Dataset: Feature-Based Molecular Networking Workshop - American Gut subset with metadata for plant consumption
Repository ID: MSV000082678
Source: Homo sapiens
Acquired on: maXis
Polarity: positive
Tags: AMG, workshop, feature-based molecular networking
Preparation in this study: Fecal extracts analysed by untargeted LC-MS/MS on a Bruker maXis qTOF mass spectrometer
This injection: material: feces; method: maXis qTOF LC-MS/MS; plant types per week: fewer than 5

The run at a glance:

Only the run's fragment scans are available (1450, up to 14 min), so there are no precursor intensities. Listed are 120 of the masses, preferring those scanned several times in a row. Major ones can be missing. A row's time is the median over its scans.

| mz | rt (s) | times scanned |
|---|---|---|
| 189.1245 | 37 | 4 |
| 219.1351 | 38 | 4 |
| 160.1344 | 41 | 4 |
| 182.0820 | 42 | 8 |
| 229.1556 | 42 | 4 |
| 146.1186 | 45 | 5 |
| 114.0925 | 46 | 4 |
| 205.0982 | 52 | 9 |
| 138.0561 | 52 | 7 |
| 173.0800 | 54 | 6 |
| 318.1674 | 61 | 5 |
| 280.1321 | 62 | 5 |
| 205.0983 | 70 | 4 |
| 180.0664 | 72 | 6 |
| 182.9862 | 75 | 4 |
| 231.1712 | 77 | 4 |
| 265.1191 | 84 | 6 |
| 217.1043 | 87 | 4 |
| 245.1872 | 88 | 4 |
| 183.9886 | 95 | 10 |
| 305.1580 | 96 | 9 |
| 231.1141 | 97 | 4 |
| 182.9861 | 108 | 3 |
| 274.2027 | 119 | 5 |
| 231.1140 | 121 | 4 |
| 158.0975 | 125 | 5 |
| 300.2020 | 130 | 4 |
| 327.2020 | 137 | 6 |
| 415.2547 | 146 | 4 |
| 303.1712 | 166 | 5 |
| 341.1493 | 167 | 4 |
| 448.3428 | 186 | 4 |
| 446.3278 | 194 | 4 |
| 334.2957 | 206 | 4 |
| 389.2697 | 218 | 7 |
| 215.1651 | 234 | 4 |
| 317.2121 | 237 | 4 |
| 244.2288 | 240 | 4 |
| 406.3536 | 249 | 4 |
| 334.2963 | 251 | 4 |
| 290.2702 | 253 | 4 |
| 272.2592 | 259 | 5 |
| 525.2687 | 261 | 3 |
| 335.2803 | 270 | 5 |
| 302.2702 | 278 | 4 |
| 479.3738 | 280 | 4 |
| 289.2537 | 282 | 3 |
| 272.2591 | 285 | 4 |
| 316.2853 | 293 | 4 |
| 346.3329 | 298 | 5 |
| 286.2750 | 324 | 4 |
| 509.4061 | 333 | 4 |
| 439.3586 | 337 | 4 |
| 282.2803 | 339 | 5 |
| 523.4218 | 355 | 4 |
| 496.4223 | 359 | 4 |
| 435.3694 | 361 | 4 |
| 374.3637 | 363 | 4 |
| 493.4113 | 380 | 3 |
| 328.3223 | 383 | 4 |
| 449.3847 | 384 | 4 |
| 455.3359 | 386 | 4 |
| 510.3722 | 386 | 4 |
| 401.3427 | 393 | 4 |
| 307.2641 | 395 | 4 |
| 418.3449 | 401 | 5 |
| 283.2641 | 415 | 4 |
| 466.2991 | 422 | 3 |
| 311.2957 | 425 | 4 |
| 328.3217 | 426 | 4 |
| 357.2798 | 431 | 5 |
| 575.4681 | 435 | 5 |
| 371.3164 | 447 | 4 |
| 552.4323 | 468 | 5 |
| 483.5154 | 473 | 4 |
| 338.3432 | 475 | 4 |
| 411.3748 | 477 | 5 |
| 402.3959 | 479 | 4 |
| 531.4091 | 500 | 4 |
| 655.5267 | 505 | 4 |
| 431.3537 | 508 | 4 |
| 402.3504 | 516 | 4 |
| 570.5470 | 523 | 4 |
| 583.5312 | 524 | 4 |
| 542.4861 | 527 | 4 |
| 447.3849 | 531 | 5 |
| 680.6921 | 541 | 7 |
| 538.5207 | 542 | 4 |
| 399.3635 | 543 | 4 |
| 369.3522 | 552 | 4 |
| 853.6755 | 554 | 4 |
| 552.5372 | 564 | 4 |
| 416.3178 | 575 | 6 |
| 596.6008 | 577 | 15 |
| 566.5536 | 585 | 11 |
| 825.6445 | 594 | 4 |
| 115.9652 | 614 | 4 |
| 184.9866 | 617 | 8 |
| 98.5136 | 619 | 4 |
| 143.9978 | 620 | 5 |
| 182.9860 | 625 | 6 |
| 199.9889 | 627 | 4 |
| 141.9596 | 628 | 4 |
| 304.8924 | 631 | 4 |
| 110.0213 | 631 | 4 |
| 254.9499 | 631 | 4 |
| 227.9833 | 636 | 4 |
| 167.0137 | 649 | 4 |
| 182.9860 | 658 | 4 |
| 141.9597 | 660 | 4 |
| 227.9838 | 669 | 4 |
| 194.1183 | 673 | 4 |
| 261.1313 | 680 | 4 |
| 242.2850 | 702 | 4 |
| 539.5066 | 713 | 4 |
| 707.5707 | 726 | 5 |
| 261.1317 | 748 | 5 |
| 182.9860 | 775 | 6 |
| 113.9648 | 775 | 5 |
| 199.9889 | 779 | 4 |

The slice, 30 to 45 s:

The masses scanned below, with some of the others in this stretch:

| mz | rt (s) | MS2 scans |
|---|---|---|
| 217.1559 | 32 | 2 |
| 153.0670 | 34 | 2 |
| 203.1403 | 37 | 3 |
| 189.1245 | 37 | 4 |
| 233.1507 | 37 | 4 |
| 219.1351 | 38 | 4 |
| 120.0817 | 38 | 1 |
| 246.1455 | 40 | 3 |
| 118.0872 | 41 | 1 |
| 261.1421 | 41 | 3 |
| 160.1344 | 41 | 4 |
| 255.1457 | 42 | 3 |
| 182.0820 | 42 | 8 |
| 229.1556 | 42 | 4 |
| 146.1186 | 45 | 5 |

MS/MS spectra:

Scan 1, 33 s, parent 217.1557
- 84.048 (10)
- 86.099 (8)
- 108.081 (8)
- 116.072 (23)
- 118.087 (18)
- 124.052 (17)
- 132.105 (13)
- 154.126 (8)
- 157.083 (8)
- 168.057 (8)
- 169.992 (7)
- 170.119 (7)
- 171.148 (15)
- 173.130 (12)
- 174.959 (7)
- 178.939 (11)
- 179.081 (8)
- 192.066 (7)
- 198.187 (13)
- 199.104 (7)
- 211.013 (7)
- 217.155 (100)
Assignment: Ion formula probably C10H21N2O3+.

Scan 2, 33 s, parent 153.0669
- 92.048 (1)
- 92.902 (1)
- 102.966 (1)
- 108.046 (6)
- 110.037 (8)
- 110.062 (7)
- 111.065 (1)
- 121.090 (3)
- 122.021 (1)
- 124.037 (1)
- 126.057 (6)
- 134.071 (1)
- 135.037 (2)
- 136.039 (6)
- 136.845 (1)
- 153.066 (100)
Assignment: Losses from the precursor: HCN to 126.057, HNCO to 110.062, CH3NO to 108.046. Formula: undetermined. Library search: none.

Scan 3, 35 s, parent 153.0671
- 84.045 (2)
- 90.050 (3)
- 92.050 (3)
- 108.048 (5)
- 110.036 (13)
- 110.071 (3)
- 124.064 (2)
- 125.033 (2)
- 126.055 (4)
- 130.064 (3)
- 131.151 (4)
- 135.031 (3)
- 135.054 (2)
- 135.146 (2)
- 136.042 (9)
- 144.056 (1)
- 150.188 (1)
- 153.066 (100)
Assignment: Losses from the precursor: NH3 to 136.042. Small ions: 92.050 C6H6N+, 84.045 C4H6NO+. Possible markers: 84.045 (glutamate or glutamine fragment). Formula: undetermined. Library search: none.

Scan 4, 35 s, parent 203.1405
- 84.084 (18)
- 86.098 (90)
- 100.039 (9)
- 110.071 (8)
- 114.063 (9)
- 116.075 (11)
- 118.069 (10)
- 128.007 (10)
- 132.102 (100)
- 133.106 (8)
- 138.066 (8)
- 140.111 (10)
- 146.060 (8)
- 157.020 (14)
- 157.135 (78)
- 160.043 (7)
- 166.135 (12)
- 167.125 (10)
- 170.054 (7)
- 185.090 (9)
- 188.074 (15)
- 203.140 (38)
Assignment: Likely formula C9H18N2O3 ([M+H]+, ion C9H19N2O3+).

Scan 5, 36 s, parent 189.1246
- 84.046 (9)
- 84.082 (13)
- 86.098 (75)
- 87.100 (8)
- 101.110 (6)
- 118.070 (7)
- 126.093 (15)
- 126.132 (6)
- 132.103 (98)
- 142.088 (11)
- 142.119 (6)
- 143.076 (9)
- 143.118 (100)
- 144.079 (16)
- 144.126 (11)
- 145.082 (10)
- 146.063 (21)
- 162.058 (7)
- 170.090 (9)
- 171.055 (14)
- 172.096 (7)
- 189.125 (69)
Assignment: Likely formula C8H16N2O3 ([M+H]+, ion C8H17N2O3+). (p = 0.93). Class: Carboxylic acids and derivatives.
Peaks:
189.125 = C8H17N2O3+ (precursor)
143.118 = C7H15N2O+
142.088 = C7H12NO2+
132.103 = C6H14NO2+
84.082 = C5H10N+
Structure candidates for C8H16N2O3 [M+H]+, most likely first:
Gly-Leu, CC(C)CC(NC(=O)CN)C(=O)O (0.26)
Gly-Ile, CCC(C)C(NC(=O)CN)C(=O)O (0.05)
none of these (0.69)

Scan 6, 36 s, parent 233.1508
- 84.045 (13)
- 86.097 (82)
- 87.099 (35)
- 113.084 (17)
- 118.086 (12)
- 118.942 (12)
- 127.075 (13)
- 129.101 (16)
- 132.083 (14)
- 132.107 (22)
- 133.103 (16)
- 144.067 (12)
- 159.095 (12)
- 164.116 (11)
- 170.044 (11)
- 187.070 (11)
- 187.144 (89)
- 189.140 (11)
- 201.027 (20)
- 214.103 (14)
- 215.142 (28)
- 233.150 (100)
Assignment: Likely formula C10H20N2O4 ([M+H]+, ion C10H21N2O4+).

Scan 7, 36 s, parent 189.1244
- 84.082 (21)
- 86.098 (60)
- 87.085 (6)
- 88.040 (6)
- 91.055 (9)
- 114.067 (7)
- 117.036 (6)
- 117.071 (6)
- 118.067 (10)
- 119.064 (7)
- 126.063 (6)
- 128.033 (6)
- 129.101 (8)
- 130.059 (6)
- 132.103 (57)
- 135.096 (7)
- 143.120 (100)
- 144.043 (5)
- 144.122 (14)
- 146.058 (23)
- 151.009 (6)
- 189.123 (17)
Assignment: Likely formula C8H16N2O3 ([M+H]+, ion C8H17N2O3+).

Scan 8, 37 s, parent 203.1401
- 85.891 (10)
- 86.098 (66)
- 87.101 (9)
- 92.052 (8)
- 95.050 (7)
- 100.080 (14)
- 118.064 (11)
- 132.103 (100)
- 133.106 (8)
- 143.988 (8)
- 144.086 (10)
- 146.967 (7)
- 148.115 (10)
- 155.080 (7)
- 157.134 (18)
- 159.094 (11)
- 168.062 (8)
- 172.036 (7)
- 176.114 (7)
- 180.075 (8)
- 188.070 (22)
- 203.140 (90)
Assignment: Likely formula C9H18N2O3 ([M+H]+, ion C9H19N2O3+). (p = 0.99).
Peaks:
203.140 = C9H19N2O3+ (precursor)
157.134 = C8H17N2O+
132.103 = C6H14NO2+
95.050 = C6H7O+
86.098 = C5H12N+
Structure candidates for C9H18N2O3 [M+H]+, most likely first:
Ala-Leu, CC(C)CC(NC(=O)C(C)N)C(=O)O (0.35)
Ala-Ile, CCC(C)C(NC(=O)C(C)N)C(=O)O (0.20)
H-Beta-Ala-Leu-OH, CC(C)CC(NC(=O)CCN)C(=O)O (0.05)
none of these (0.40)

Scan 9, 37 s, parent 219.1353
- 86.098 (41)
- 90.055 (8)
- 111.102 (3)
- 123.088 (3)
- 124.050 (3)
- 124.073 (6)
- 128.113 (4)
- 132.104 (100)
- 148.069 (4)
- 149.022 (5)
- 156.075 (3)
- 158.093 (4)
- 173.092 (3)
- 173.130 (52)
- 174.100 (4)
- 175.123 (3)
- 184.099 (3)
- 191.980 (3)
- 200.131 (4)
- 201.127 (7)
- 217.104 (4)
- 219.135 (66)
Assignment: Losses from the precursor: CH2O2 to 173.130. Small ions: 90.055 C3H8NO2+, 86.098 C5H12N+. Possible markers: 86.098 (leucine or isoleucine immonium). Formula: undetermined. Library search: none.

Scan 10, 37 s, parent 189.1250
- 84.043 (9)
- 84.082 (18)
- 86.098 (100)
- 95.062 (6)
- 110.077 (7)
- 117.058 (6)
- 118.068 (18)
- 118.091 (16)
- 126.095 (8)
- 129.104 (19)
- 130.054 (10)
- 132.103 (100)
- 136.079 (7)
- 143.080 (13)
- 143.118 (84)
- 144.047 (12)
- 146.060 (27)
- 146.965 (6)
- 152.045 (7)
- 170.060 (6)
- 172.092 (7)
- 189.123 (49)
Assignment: Likely formula C8H16N2O3 ([M+H]+, ion C8H17N2O3+). (p = 0.86). Class: Carboxylic acids and derivatives. A better scan would help confirm this.
Peaks:
189.123 = C8H17N2O3+ (precursor)
143.118 = C7H15N2O+
132.103 = C6H14NO2+
129.104 = C6H13N2O+
95.062 = C5H7N2+
86.098 = C5H12N+
84.082 = C5H10N+
Structure candidates for C8H16N2O3 [M+H]+, most likely first:
Gly-Leu, CC(C)CC(NC(=O)CN)C(=O)O (0.23)
Gly-Ile, CCC(C)C(NC(=O)CN)C(=O)O (0.05)
none of these (0.72)

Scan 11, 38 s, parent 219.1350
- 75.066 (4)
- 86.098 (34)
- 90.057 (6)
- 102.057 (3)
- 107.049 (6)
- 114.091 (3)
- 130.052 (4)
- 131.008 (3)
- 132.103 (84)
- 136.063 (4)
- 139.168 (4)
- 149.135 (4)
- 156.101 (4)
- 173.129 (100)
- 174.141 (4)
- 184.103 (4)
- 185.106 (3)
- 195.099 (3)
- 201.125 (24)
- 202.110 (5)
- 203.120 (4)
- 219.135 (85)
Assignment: [M+H]+ of C9H18N2O4; a weak lead is Serylleucine, CC(C)CC(NC(=O)C(N)CO)C(=O)O or something close to it. (p = 0.67).
Peaks:
219.135 = C9H19N2O4+ (precursor)
201.125 = C9H17N2O3+
173.129 = C8H17N2O2+
132.103 = C6H14NO2+
107.049 = C7H7O+
86.098 = C5H12N+

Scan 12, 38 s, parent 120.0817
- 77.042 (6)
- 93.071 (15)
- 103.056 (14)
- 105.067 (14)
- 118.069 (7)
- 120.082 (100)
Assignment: Ion formula C8H10N+; adduct and structure open. (p = 0.90).
Peaks:
120.082 = C8H10N+ (precursor)
103.056 = C8H7+
93.071 = C7H9+

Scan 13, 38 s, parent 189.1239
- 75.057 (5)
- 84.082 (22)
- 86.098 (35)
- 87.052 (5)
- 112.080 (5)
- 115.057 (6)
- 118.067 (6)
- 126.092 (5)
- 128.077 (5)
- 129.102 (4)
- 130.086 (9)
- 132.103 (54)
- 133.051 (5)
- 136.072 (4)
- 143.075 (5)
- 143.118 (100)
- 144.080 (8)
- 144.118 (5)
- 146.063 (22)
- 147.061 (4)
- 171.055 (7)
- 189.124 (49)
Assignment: Likely formula C8H16N2O3 ([M+H]+, ion C8H17N2O3+). (p = 0.91). Class: Carboxylic acids and derivatives.
Peaks:
189.124 = C8H17N2O3+ (precursor)
143.118 = C7H15N2O+
132.103 = C6H14NO2+
130.086 = C6H12NO2+
129.102 = C6H13N2O+
126.092 = C7H12NO+
84.082 = C5H10N+
Structure candidates for C8H16N2O3 [M+H]+, most likely first:
Gly-Ile, CCC(C)C(NC(=O)CN)C(=O)O (0.15)
Gly-Leu, CC(C)CC(NC(=O)CN)C(=O)O (0.11)
2-[(2-aminoacetyl)amino]-2-ethylbutanoic acid, CCC(CC)(NC(=O)CN)C(=O)O (0.04)
none of these (0.70)

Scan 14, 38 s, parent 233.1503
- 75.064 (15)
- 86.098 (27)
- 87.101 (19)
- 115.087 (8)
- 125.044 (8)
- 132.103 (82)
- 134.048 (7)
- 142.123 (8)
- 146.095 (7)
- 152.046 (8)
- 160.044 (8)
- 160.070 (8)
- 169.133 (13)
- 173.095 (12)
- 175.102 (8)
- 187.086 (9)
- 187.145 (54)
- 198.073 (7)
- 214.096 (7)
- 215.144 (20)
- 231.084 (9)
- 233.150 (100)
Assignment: Likely formula C10H20N2O4 ([M+H]+, ion C10H21N2O4+). (p = 0.88). Class: Carboxylic acids and derivatives.
Peaks:
233.150 = C10H21N2O4+ (precursor)
187.145 = C9H19N2O2+
142.123 = C8H16NO+
132.103 = C6H14NO2+
115.087 = C5H11N2O+
Structure candidates for C10H20N2O4 [M+H]+, most likely first:
Threonylleucine, CC(C)CC(NC(=O)C(N)C(C)O)C(=O)O (0.20)
2-[(3-amino-2-hydroxybutanoyl)amino]-4-methylpentanoic acid, CC(C)CC(NC(=O)C(O)C(C)N)C(=O)O (0.17)
Thr-Ile, CCC(C)C(NC(=O)C(N)C(C)O)C(=O)O (0.04)
none of these (0.59)

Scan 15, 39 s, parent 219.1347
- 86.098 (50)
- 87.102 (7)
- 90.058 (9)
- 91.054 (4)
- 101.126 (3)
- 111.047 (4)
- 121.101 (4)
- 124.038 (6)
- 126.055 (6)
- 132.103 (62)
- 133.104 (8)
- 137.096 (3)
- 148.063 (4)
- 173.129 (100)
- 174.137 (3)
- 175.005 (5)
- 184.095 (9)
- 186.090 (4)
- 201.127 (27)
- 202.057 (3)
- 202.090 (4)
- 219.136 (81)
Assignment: [M+H]+ of C9H18N2O4; a weak lead is Serylleucine, CC(C)CC(NC(=O)C(N)CO)C(=O)O or something close to it. (p = 0.67).
Peaks:
219.136 = C9H19N2O4+ (precursor)
173.129 = C8H17N2O2+
132.103 = C6H14NO2+
126.055 = C6H8NO2+
86.098 = C5H12N+

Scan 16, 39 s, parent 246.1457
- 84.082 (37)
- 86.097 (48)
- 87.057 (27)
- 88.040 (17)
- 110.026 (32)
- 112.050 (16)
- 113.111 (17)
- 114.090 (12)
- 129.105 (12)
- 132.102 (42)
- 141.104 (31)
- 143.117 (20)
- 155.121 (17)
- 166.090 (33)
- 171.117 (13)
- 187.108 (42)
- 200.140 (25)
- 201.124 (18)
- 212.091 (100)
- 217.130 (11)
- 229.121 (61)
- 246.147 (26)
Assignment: Likely formula C10H19N3O4 ([M+H]+, ion C10H20N3O4+).

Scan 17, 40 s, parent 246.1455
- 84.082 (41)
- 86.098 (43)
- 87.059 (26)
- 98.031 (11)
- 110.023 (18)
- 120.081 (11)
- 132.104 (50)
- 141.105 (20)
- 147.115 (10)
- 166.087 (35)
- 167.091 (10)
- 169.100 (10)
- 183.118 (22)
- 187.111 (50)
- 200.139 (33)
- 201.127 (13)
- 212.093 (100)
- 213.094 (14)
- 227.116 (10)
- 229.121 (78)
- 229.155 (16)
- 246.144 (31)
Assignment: Ion formula C10H20N3O4+; adduct and structure open. A better scan would help confirm this. Some main peaks are unassigned, so the spectrum may be mixed.

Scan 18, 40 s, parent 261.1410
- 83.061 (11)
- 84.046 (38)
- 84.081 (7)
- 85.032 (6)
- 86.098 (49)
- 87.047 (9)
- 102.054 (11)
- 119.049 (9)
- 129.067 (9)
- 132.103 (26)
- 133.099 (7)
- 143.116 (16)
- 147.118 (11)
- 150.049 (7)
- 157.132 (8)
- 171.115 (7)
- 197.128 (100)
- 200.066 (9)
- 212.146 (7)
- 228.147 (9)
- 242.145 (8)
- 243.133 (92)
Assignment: Small ions: 147.118 C11H15+, 132.103 C6H14NO2+, 84.081 C5H10N+, 83.061 C4H7N2+. Formula: undetermined. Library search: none.

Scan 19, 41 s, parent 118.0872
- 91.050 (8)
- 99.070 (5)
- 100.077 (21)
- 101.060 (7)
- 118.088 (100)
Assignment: Ion formula probably C5H12NO2+. (p = 0.85).
Peaks:
118.088 = C5H12NO2+ (precursor)
101.060 = C5H9O2+
100.077 = C5H10NO+

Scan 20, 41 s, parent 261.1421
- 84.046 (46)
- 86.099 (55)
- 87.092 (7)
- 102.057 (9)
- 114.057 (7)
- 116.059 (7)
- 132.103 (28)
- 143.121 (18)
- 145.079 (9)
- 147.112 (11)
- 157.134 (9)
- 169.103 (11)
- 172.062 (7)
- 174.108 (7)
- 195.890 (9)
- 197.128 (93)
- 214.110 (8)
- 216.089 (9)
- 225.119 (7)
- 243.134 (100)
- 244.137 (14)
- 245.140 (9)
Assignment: Small ions: 169.103 C13H13+, 87.092 C4H11N2+. Formula: undetermined. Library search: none.

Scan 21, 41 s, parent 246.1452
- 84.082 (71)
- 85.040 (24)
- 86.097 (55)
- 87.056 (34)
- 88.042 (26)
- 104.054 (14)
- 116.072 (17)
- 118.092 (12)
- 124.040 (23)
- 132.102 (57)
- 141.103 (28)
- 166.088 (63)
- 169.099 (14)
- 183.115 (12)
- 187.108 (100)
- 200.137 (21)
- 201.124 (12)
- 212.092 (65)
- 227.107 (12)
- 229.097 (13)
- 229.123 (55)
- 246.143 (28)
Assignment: [M+H]+ of C10H19N3O4; a weak lead is Asn-Leu, CC(C)CC(NC(=O)C(N)CC(N)=O)C(=O)O or something close to it. (p = 0.51).
Peaks:
201.124 = C9H17N2O3+
187.108 = C8H15N2O3+
183.115 = C9H15N2O2+
166.088 = C9H12NO2+
141.103 = C7H13N2O+
132.102 = C6H14NO2+
124.040 = C6H6NO2+
116.072 = C5H10NO2+
87.056 = C3H7N2O+
86.097 = C5H12N+
85.040 = C3H5N2O+
84.082 = C5H10N+
Structure candidates for C10H19N3O4 [M+H]+, most likely first:
Asn-Leu, CC(C)CC(NC(=O)C(N)CC(N)=O)C(=O)O (0.40)
Asparaginyl-Isoleucine, CCC(C)C(NC(=O)C(N)CC(N)=O)C(=O)O (0.05)
none of these (0.55)

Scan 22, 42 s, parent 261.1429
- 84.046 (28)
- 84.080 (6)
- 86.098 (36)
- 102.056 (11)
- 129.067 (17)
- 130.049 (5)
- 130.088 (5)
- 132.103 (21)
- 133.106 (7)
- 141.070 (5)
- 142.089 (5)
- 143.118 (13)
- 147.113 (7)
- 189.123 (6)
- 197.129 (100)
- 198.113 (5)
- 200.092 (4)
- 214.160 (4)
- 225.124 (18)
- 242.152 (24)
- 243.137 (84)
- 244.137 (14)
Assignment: Small ions: 147.113 C6H15N2O2+, 132.103 C6H14NO2+. Formula: undetermined. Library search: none.

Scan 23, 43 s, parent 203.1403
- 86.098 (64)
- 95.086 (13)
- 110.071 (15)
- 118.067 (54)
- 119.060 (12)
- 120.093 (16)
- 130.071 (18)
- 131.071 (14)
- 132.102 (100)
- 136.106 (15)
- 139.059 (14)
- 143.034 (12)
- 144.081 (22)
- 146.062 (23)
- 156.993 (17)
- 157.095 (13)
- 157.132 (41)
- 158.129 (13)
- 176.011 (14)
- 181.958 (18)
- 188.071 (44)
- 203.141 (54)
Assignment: Likely formula C9H18N2O3 ([M+H]+, ion C9H19N2O3+).

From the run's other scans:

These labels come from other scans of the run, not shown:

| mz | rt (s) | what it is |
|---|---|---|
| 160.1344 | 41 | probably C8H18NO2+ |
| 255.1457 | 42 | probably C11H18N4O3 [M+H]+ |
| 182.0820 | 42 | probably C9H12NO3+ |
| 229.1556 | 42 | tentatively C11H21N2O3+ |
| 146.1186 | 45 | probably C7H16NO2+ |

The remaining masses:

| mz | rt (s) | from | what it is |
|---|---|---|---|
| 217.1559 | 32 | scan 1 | tentatively C10H21N2O3+ |
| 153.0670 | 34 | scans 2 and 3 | not assigned |
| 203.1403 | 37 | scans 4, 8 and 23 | probably C9H18N2O3 [M+H]+ |
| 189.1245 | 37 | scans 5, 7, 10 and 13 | probably C8H16N2O3 [M+H]+ |
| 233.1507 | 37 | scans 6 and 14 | probably C10H20N2O4 [M+H]+ |
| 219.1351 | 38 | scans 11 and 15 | tentatively Serylleucine or an isomer, C9H18N2O4 [M+H]+ |
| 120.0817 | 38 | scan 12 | C8H10N+ |
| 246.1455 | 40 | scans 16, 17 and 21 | tentatively Asn-Leu or an isomer, C10H19N3O4 [M+H]+ |
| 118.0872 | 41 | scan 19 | tentatively C5H12NO2+ |
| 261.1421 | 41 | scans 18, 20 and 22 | not assigned |